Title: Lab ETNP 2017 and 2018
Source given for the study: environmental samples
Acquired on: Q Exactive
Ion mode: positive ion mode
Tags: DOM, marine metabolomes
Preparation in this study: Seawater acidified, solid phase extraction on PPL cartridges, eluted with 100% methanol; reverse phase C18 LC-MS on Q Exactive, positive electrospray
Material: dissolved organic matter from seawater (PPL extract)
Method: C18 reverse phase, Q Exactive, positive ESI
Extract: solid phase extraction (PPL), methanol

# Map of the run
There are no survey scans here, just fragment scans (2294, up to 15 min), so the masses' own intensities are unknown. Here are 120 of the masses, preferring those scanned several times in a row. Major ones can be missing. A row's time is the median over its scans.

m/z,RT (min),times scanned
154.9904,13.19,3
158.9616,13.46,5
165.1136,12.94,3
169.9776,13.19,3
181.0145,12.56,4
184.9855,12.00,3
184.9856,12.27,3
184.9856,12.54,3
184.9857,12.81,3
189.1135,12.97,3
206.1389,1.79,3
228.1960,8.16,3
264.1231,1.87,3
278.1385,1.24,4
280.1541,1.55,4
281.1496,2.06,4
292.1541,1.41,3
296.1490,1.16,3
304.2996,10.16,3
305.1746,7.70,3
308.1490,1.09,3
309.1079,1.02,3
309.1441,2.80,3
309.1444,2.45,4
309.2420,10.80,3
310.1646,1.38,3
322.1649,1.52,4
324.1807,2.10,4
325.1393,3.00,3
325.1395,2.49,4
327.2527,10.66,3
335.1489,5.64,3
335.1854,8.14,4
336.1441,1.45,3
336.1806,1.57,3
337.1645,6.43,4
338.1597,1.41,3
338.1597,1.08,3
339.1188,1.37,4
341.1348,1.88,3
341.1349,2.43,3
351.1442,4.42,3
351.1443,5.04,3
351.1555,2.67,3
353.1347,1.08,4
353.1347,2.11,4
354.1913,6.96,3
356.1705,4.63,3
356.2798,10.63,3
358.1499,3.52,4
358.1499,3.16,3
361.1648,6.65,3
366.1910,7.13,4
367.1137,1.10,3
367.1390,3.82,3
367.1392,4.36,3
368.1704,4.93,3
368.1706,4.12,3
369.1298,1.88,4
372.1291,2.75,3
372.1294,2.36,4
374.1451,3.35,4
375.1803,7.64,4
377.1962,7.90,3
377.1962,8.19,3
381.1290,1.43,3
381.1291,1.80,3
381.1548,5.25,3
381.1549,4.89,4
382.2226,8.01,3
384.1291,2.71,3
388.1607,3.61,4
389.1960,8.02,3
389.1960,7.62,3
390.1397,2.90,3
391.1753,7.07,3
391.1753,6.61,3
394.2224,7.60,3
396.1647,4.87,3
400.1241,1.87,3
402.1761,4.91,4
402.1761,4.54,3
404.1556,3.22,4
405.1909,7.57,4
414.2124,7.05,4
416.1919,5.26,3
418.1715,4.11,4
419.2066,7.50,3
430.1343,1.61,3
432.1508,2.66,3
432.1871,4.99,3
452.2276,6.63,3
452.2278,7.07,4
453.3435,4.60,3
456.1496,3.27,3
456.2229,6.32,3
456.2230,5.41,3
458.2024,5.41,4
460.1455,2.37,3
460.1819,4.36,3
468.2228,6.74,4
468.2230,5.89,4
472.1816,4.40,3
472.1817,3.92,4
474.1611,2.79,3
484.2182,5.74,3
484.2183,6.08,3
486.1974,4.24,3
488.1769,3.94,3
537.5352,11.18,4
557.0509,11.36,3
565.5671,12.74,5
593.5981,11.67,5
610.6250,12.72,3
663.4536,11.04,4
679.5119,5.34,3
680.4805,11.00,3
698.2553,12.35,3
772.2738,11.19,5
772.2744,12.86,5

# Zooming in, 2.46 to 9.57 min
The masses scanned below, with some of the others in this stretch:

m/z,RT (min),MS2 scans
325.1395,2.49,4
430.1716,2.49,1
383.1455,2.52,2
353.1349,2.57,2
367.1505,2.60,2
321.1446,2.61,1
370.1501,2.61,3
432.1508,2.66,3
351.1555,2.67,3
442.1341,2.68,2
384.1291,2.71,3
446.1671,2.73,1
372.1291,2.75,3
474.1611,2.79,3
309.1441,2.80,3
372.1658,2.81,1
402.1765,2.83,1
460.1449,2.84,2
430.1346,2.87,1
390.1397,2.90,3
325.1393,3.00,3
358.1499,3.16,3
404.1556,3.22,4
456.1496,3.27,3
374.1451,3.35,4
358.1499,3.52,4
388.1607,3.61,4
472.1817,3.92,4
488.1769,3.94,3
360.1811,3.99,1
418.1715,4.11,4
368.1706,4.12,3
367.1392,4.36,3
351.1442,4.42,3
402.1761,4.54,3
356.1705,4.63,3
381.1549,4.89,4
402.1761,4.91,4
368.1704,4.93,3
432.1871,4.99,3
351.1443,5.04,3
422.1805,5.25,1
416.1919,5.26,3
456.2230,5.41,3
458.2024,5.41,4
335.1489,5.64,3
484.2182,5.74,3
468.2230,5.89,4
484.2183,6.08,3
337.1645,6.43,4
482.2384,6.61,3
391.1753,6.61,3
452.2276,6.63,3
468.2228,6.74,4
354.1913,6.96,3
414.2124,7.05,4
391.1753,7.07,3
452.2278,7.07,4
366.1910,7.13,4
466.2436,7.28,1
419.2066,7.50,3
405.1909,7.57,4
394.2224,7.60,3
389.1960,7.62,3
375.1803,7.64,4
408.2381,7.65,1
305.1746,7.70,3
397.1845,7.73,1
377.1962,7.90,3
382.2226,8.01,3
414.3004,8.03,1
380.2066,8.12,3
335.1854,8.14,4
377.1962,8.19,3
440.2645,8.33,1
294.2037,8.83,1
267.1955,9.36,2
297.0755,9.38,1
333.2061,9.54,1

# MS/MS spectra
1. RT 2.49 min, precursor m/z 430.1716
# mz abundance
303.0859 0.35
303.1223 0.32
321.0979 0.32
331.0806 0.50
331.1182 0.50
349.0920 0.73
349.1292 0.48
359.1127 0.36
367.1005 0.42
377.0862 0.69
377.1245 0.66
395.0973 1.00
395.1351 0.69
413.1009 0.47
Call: C19H28NO10+; most likely C19H24O10 as [M+NH4]+. No structure assigned.
Annotated peaks: 303.0859: C16H15O6+; 303.1223: C17H19O5+; 321.0979: C16H17O7+; 331.0806: C17H15O7+; 331.1182: C18H19O6+; 349.0920: C17H17O8+; 349.1292: C18H21O7+; 359.1127: C19H19O7+; 377.1245: C19H21O8+ (loss of 2 H2O + NH3); 395.1351: C19H23O9+ (loss of H2O + NH3)

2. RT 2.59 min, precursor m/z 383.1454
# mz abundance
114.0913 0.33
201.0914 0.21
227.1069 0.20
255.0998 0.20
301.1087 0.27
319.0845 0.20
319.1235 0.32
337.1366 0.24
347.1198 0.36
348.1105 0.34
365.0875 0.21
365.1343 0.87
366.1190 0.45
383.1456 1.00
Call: Best ion formula, uncertain: C17H23N2O8+.
Annotated peaks: 114.0913: C6H12NO+; 201.0914: C13H13O2+; 227.1069: C15H15O2+; 365.1343: C17H21N2O7+ (loss of H2O); 366.1190: C17H20NO8+ (loss of NH3); 383.1456: C17H23N2O8+ (precursor)

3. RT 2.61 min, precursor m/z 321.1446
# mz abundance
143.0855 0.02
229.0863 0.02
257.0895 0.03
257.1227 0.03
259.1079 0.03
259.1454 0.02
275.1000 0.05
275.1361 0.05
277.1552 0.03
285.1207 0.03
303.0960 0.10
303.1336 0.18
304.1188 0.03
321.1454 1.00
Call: The ion is C16H21N2O5+. This scan alone may not settle the call.
Annotated peaks: 143.0855: C11H11+; 229.0863: C14H13O3+ (loss of C2H8N2O2); 259.1079: C14H15N2O3+ (loss of C2H6O2); 277.1552: C15H21N2O3+ (loss of CO2); 303.1336: C16H19N2O4+ (loss of H2O); 304.1188: C16H18NO5+ (loss of NH3); 321.1454: C16H21N2O5+ (precursor)

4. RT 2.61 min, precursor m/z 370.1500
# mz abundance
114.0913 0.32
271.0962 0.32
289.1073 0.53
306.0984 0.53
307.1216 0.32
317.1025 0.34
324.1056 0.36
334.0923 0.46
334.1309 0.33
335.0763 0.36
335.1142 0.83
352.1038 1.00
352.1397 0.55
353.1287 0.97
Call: Neutral losses: H2O to 352.1397. Small ions: 114.0913 C6H12NO+. No formula scored well. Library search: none.

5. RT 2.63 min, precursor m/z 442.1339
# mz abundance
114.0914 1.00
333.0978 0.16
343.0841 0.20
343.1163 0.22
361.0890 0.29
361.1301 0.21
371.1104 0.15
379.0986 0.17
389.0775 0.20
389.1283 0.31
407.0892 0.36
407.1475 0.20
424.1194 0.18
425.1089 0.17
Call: Best ion formula, uncertain: C19H24NO11+.

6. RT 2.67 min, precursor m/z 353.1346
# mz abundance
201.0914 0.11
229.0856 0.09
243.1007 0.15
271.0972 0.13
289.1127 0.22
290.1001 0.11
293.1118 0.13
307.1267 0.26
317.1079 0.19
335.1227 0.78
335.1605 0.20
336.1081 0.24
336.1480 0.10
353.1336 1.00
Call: Best ion formula, uncertain: C16H21N2O7+.
Annotated peaks: 201.0914: C13H13O2+; 229.0856: C14H13O3+; 243.1007: C15H15O3+; 335.1227: C16H19N2O6+ (loss of H2O); 336.1081: C16H18NO7+ (loss of NH3); 353.1336: C16H21N2O7+ (precursor)

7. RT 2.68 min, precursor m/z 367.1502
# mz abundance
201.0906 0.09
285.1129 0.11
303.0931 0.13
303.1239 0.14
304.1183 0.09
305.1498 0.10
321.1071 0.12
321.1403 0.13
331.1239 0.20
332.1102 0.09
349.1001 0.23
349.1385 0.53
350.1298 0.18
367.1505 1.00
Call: Best ion formula, uncertain: C17H23N2O7+. This scan alone may not settle the call.
Annotated peaks: 201.0906: C13H13O2+; 304.1183: C16H18NO5+ (loss of CH5NO2); 305.1498: C16H21N2O4+ (loss of CH2O3); 321.1071: C15H17N2O6+ (loss of C2H6O); 349.1385: C17H21N2O6+ (loss of H2O); 367.1505: C17H23N2O7+ (precursor)

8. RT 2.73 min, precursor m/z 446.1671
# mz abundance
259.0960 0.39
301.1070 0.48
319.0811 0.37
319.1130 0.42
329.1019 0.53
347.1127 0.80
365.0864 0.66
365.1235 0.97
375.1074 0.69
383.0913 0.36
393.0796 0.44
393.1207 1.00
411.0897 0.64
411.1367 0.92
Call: C19H28NO11+; most likely C19H24O11 as [M+NH4]+. No structure assigned.
Annotated peaks: 301.1070: C17H17O5+; 319.0811: C16H15O7+; 329.1019: C18H17O6+; 347.1127: C18H19O7+; 365.0864: C17H17O9+; 365.1235: C18H21O8+; 375.1074: C19H19O8+

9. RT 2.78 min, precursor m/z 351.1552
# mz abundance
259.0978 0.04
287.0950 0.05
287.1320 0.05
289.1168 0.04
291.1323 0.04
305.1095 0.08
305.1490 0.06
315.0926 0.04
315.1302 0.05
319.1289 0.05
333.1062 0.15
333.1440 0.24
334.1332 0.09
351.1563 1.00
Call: Best ion formula, uncertain: C17H23N2O6+. This scan alone may not settle the call.
Annotated peaks: 305.1490: C16H21N2O4+ (loss of CH2O2); 319.1289: C16H19N2O5+ (loss of CH4O); 333.1440: C17H21N2O5+ (loss of H2O); 351.1563: C17H23N2O6+ (precursor)

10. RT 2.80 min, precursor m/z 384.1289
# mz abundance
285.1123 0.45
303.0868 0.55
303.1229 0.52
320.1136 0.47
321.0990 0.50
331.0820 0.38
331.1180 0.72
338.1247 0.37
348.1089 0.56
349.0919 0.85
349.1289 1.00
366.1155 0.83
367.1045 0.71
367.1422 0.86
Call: Best ion formula, uncertain: C17H22NO9+.
Annotated peaks: 303.0868: C16H15O6+; 320.1136: C16H18NO6+ (loss of CH2O2 + H2O); 331.0820: C17H15O7+ (loss of 2 H2O + NH3); 338.1247: C16H20NO7+ (loss of CH2O2); 348.1089: C17H18NO7+ (loss of 2 H2O); 349.0919: C17H17O8+ (loss of H2O + NH3)

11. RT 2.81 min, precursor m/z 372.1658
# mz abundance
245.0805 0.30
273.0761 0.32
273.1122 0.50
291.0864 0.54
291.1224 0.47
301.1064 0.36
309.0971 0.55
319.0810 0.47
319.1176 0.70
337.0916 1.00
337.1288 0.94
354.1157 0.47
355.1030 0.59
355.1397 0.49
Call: C17H26NO8+; most likely C17H22O8 as [M+NH4]+. No structure assigned.
Annotated peaks: 245.0805: C14H13O4+; 273.0761: C15H13O5+; 273.1122: C16H17O4+; 291.0864: C15H15O6+; 291.1224: C16H19O5+; 301.1064: C17H17O5+; 309.0971: C15H17O7+; 319.1176: C17H19O6+ (loss of 2 H2O + NH3); 337.1288: C17H21O7+ (loss of H2O + NH3); 355.1397: C17H23O8+ (loss of NH3)

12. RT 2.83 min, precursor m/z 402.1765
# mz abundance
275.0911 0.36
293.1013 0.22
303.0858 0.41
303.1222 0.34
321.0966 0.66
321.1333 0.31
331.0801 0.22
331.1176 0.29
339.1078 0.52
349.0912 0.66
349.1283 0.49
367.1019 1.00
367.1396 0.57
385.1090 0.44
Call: The ion is C18H28NO9+.
Annotated peaks: 275.0911: C15H15O5+; 293.1013: C15H17O6+; 303.0858: C16H15O6+; 303.1222: C17H19O5+; 321.0966: C16H17O7+; 321.1333: C17H21O6+; 331.1176: C18H19O6+; 339.1078: C16H19O8+; 349.1283: C18H21O7+ (loss of 2 H2O + NH3); 367.1396: C18H23O8+ (loss of H2O + NH3)

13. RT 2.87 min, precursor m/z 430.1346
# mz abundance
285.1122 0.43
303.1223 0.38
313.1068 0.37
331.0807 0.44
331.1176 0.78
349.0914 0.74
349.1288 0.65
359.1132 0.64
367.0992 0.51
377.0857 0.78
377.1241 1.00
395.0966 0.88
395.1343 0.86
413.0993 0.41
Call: C18H24NO11+; most likely C18H20O11 as [M+NH4]+. No structure assigned.
Annotated peaks: 285.1122: C17H17O4+; 303.1223: C17H19O5+; 331.0807: C17H15O7+; 349.0914: C17H17O8+; 377.0857: C18H17O9+ (loss of 2 H2O + NH3); 395.0966: C18H19O10+ (loss of H2O + NH3)

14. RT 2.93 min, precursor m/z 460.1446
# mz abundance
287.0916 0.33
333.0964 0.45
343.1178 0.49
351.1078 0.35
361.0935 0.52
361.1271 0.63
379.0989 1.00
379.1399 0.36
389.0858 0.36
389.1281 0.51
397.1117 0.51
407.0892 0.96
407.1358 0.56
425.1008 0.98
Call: No formula scored well. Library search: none.

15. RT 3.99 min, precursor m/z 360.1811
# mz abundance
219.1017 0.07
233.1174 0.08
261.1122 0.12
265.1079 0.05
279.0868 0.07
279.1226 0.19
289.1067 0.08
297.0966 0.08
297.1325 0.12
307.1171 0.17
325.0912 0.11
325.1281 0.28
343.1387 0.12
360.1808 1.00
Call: No formula scored well. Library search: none.

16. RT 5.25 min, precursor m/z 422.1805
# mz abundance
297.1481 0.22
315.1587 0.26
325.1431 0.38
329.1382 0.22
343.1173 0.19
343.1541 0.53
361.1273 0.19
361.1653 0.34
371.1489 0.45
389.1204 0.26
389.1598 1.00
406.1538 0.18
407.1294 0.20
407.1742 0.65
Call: Reads as metal adduct ion.

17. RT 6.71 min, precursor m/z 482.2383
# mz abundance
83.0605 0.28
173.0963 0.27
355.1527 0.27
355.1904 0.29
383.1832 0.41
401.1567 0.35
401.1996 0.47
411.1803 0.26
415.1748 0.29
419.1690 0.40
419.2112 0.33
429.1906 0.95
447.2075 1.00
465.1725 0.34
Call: C24H36NO9+; most likely C24H32O9 as [M+NH4]+. No structure assigned.
Annotated peaks: 173.0963: C12H13O+; 355.1527: C21H23O5+; 355.1904: C22H27O4+; 411.1803: C24H27O6+; 415.1748: C23H27O7+; 419.1690: C22H27O8+; 429.1906: C24H29O7+ (loss of 2 H2O + NH3)

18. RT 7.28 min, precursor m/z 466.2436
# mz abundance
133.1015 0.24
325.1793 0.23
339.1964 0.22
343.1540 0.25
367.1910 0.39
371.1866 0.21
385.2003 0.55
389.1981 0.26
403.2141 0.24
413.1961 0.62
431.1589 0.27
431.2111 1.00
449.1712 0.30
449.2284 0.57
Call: C24H36NO8+; most likely C24H32O8 as [M+NH4]+. No structure assigned.
Annotated peaks: 133.1015: C10H13+; 325.1793: C21H25O3+; 339.1964: C22H27O3+; 367.1910: C23H27O4+; 371.1866: C22H27O5+; 385.2003: C23H29O5+; 413.1961: C24H29O6+ (loss of 2 H2O + NH3)

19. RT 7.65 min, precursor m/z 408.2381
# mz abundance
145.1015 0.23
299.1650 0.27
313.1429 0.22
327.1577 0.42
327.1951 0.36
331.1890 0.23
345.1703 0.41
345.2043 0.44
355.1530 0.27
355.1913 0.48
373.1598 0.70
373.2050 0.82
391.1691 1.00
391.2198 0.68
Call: C22H34NO6+; most likely C22H30O6 as [M+NH4]+. No structure assigned.
Annotated peaks: 145.1015: C11H13+; 299.1650: C19H23O3+; 313.1429: C19H21O4+; 327.1577: C20H23O4+; 327.1951: C21H27O3+; 331.1890: C20H27O4+ (loss of C2H7NO2); 345.1703: C20H25O5+; 355.1913: C22H27O4+ (loss of 2 H2O + NH3)

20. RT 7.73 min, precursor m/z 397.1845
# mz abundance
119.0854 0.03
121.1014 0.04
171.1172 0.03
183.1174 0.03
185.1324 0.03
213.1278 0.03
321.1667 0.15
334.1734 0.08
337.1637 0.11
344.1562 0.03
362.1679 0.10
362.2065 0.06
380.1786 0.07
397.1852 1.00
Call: Neutral losses: C2H4O2 to 337.1637. Small ions: 171.1172 C13H15+, 121.1014 C9H13+, 119.0854 C9H11+. No formula scored well. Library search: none.

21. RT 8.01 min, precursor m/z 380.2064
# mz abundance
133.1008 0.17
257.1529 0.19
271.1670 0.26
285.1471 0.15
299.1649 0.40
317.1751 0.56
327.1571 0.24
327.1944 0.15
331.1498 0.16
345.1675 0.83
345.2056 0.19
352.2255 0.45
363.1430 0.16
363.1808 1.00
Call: Best ion formula, uncertain: C20H30NO6+. This ion alone may not settle the call.

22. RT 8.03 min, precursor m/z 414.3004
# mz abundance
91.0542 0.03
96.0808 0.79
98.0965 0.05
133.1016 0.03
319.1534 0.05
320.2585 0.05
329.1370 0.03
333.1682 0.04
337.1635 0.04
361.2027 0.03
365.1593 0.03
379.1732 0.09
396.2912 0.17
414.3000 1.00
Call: The ion is C26H40NO3+.
Annotated peaks: 91.0542: C7H7+; 96.0808: C6H10N+; 98.0965: C6H12N+; 320.2585: C20H34NO2+ (loss of C6H6O); 396.2912: C26H38NO2+ (loss of H2O); 414.3000: C26H40NO3+ (precursor)

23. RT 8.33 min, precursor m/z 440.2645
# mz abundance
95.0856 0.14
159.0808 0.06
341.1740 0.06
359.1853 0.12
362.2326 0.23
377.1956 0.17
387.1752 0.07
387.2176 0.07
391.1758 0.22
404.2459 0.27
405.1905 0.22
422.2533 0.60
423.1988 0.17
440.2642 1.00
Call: Best ion formula, uncertain: C23H38NO7+.
Annotated peaks: 95.0856: C7H11+; 159.0808: C11H11O+; 341.1740: C21H25O4+; 359.1853: C21H27O5+; 362.2326: C21H32NO4+ (loss of C2H6O3); 377.1956: C21H29O6+; 387.2176: C23H31O5+ (loss of 2 H2O + NH3); 422.2533: C23H36NO6+ (loss of H2O); 440.2642: C23H38NO7+ (precursor)

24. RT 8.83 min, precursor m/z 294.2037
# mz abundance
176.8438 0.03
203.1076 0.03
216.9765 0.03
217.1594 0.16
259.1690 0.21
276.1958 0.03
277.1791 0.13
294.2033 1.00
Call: The ion is C15H29NNaO3+. This ion alone may not settle the call.

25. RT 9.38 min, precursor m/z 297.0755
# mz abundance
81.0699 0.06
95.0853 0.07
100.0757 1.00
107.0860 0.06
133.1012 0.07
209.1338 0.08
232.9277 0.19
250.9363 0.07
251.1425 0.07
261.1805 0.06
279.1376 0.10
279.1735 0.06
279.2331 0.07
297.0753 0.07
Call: Small ions: 107.0860 C8H11+, 100.0757 C5H10NO+, 95.0853 C7H11+, 81.0699 C6H9+. No formula scored well. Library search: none.

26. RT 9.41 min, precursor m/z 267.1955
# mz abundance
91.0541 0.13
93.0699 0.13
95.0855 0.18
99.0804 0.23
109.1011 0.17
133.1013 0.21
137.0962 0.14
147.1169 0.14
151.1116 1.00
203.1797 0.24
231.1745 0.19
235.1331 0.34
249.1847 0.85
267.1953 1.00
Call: C16H27O3+; most likely C16H26O3 as [M+H]+. No structure assigned.
Possible structures for C16H26O3 [M+H]+ (probability): 9-(5-propylfuran-2-yl)nonanoic acid, CCCc1ccc(CCCCCCCCC(=O)O)o1 0.23; 5-Butyl-2-furanoctanoic acid, CCCCc1ccc(CCCCCCCC(=O)O)o1 0.13; something else 0.64
Annotated peaks: 91.0541: C7H7+; 93.0699: C7H9+; 95.0855: C7H11+; 99.0804: C6H11O+; 109.1011: C8H13+; 133.1013: C10H13+; 137.0962: C9H13O+; 147.1169: C11H15+; 151.1116: C10H15O+; 203.1797: C15H23+ (loss of CH2O2 + H2O); 231.1745: C16H23O+ (loss of 2 H2O); 249.1847: C16H25O2+ (loss of H2O); 267.1953: C16H27O3+ (precursor)

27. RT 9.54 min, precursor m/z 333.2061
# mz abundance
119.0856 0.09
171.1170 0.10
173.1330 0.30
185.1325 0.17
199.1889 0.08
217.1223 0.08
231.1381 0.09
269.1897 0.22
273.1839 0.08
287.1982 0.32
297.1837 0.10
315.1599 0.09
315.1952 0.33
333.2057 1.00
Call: C20H29O4+; most likely C20H28O4 as [M+H]+. No structure assigned.
Annotated peaks: 119.0856: C9H11+; 171.1170: C13H15+; 173.1330: C13H17+; 185.1325: C14H17+; 217.1223: C14H17O2+; 231.1381: C15H19O2+; 269.1897: C19H25O+ (loss of CH2O2 + H2O); 273.1839: C18H25O2+ (loss of C2H4O2); 297.1837: C20H25O2+ (loss of 2 H2O); 315.1952: C20H27O3+ (loss of H2O); 333.2057: C20H29O4+ (precursor)

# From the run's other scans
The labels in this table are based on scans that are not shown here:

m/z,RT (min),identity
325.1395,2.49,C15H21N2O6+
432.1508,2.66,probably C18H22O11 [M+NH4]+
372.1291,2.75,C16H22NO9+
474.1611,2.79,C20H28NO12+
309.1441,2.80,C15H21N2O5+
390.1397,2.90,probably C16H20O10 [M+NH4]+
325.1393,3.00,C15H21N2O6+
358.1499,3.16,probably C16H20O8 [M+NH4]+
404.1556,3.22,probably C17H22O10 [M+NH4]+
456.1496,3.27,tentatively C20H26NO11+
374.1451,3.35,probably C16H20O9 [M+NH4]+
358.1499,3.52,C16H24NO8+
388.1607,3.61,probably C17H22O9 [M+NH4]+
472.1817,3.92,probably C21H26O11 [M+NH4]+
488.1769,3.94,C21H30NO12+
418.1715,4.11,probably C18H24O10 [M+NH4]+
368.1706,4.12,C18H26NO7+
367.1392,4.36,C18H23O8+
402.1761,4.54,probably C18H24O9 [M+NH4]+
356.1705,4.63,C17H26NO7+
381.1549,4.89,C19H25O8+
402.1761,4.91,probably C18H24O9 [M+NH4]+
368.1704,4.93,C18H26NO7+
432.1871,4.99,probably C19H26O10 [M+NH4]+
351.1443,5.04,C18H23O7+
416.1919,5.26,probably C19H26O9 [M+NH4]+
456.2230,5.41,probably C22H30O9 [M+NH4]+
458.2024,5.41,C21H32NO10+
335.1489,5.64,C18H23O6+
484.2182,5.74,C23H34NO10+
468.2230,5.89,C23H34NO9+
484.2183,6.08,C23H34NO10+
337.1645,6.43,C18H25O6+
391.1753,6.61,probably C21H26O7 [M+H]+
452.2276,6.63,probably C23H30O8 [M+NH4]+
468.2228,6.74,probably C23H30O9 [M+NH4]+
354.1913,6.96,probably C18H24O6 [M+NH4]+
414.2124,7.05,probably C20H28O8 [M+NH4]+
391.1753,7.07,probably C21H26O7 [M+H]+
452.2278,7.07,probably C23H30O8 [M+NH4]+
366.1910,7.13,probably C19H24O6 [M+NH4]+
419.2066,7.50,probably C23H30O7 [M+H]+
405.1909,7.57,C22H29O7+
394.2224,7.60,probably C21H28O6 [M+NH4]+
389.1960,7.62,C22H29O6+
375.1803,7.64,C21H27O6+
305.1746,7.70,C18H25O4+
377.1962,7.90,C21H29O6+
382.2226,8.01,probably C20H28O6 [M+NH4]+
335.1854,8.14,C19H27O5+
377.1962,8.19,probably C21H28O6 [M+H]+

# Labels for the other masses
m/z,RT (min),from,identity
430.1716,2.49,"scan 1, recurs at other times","probably C19H24O10 [M+NH4]+ (perhaps background, or a peak's tail)"
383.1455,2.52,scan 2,tentatively C17H23N2O8+
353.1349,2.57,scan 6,tentatively C16H21N2O7+
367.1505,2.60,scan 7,tentatively C17H23N2O7+
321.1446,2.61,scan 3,probably C16H21N2O5+
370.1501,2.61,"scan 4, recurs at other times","unlabelled (perhaps background, or a peak's tail)"
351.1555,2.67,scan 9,tentatively C17H23N2O6+
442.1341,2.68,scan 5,tentatively C19H24NO11+
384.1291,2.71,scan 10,tentatively C17H22NO9+
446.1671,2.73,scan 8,probably C19H24O11 [M+NH4]+
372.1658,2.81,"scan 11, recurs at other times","probably C17H22O8 [M+NH4]+ (perhaps background, or a peak's tail)"
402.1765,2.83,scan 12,C18H28NO9+
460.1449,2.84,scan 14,unlabelled
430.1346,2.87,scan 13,probably C18H20O11 [M+NH4]+
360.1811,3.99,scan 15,unlabelled
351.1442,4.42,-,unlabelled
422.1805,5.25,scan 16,probably a metal adduct ion
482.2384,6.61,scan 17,probably C24H32O9 [M+NH4]+
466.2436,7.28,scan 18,probably C24H32O8 [M+NH4]+
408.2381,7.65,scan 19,probably C22H30O6 [M+NH4]+
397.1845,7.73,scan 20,unlabelled
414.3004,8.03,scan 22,C26H40NO3+
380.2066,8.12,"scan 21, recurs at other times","tentatively C20H30NO6+ (perhaps background, or a peak's tail)"
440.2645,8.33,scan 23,tentatively C23H38NO7+
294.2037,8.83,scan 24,probably C15H29NNaO3+
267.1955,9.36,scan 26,probably C16H26O3 [M+H]+
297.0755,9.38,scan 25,unlabelled
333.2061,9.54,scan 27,probably C20H28O4 [M+H]+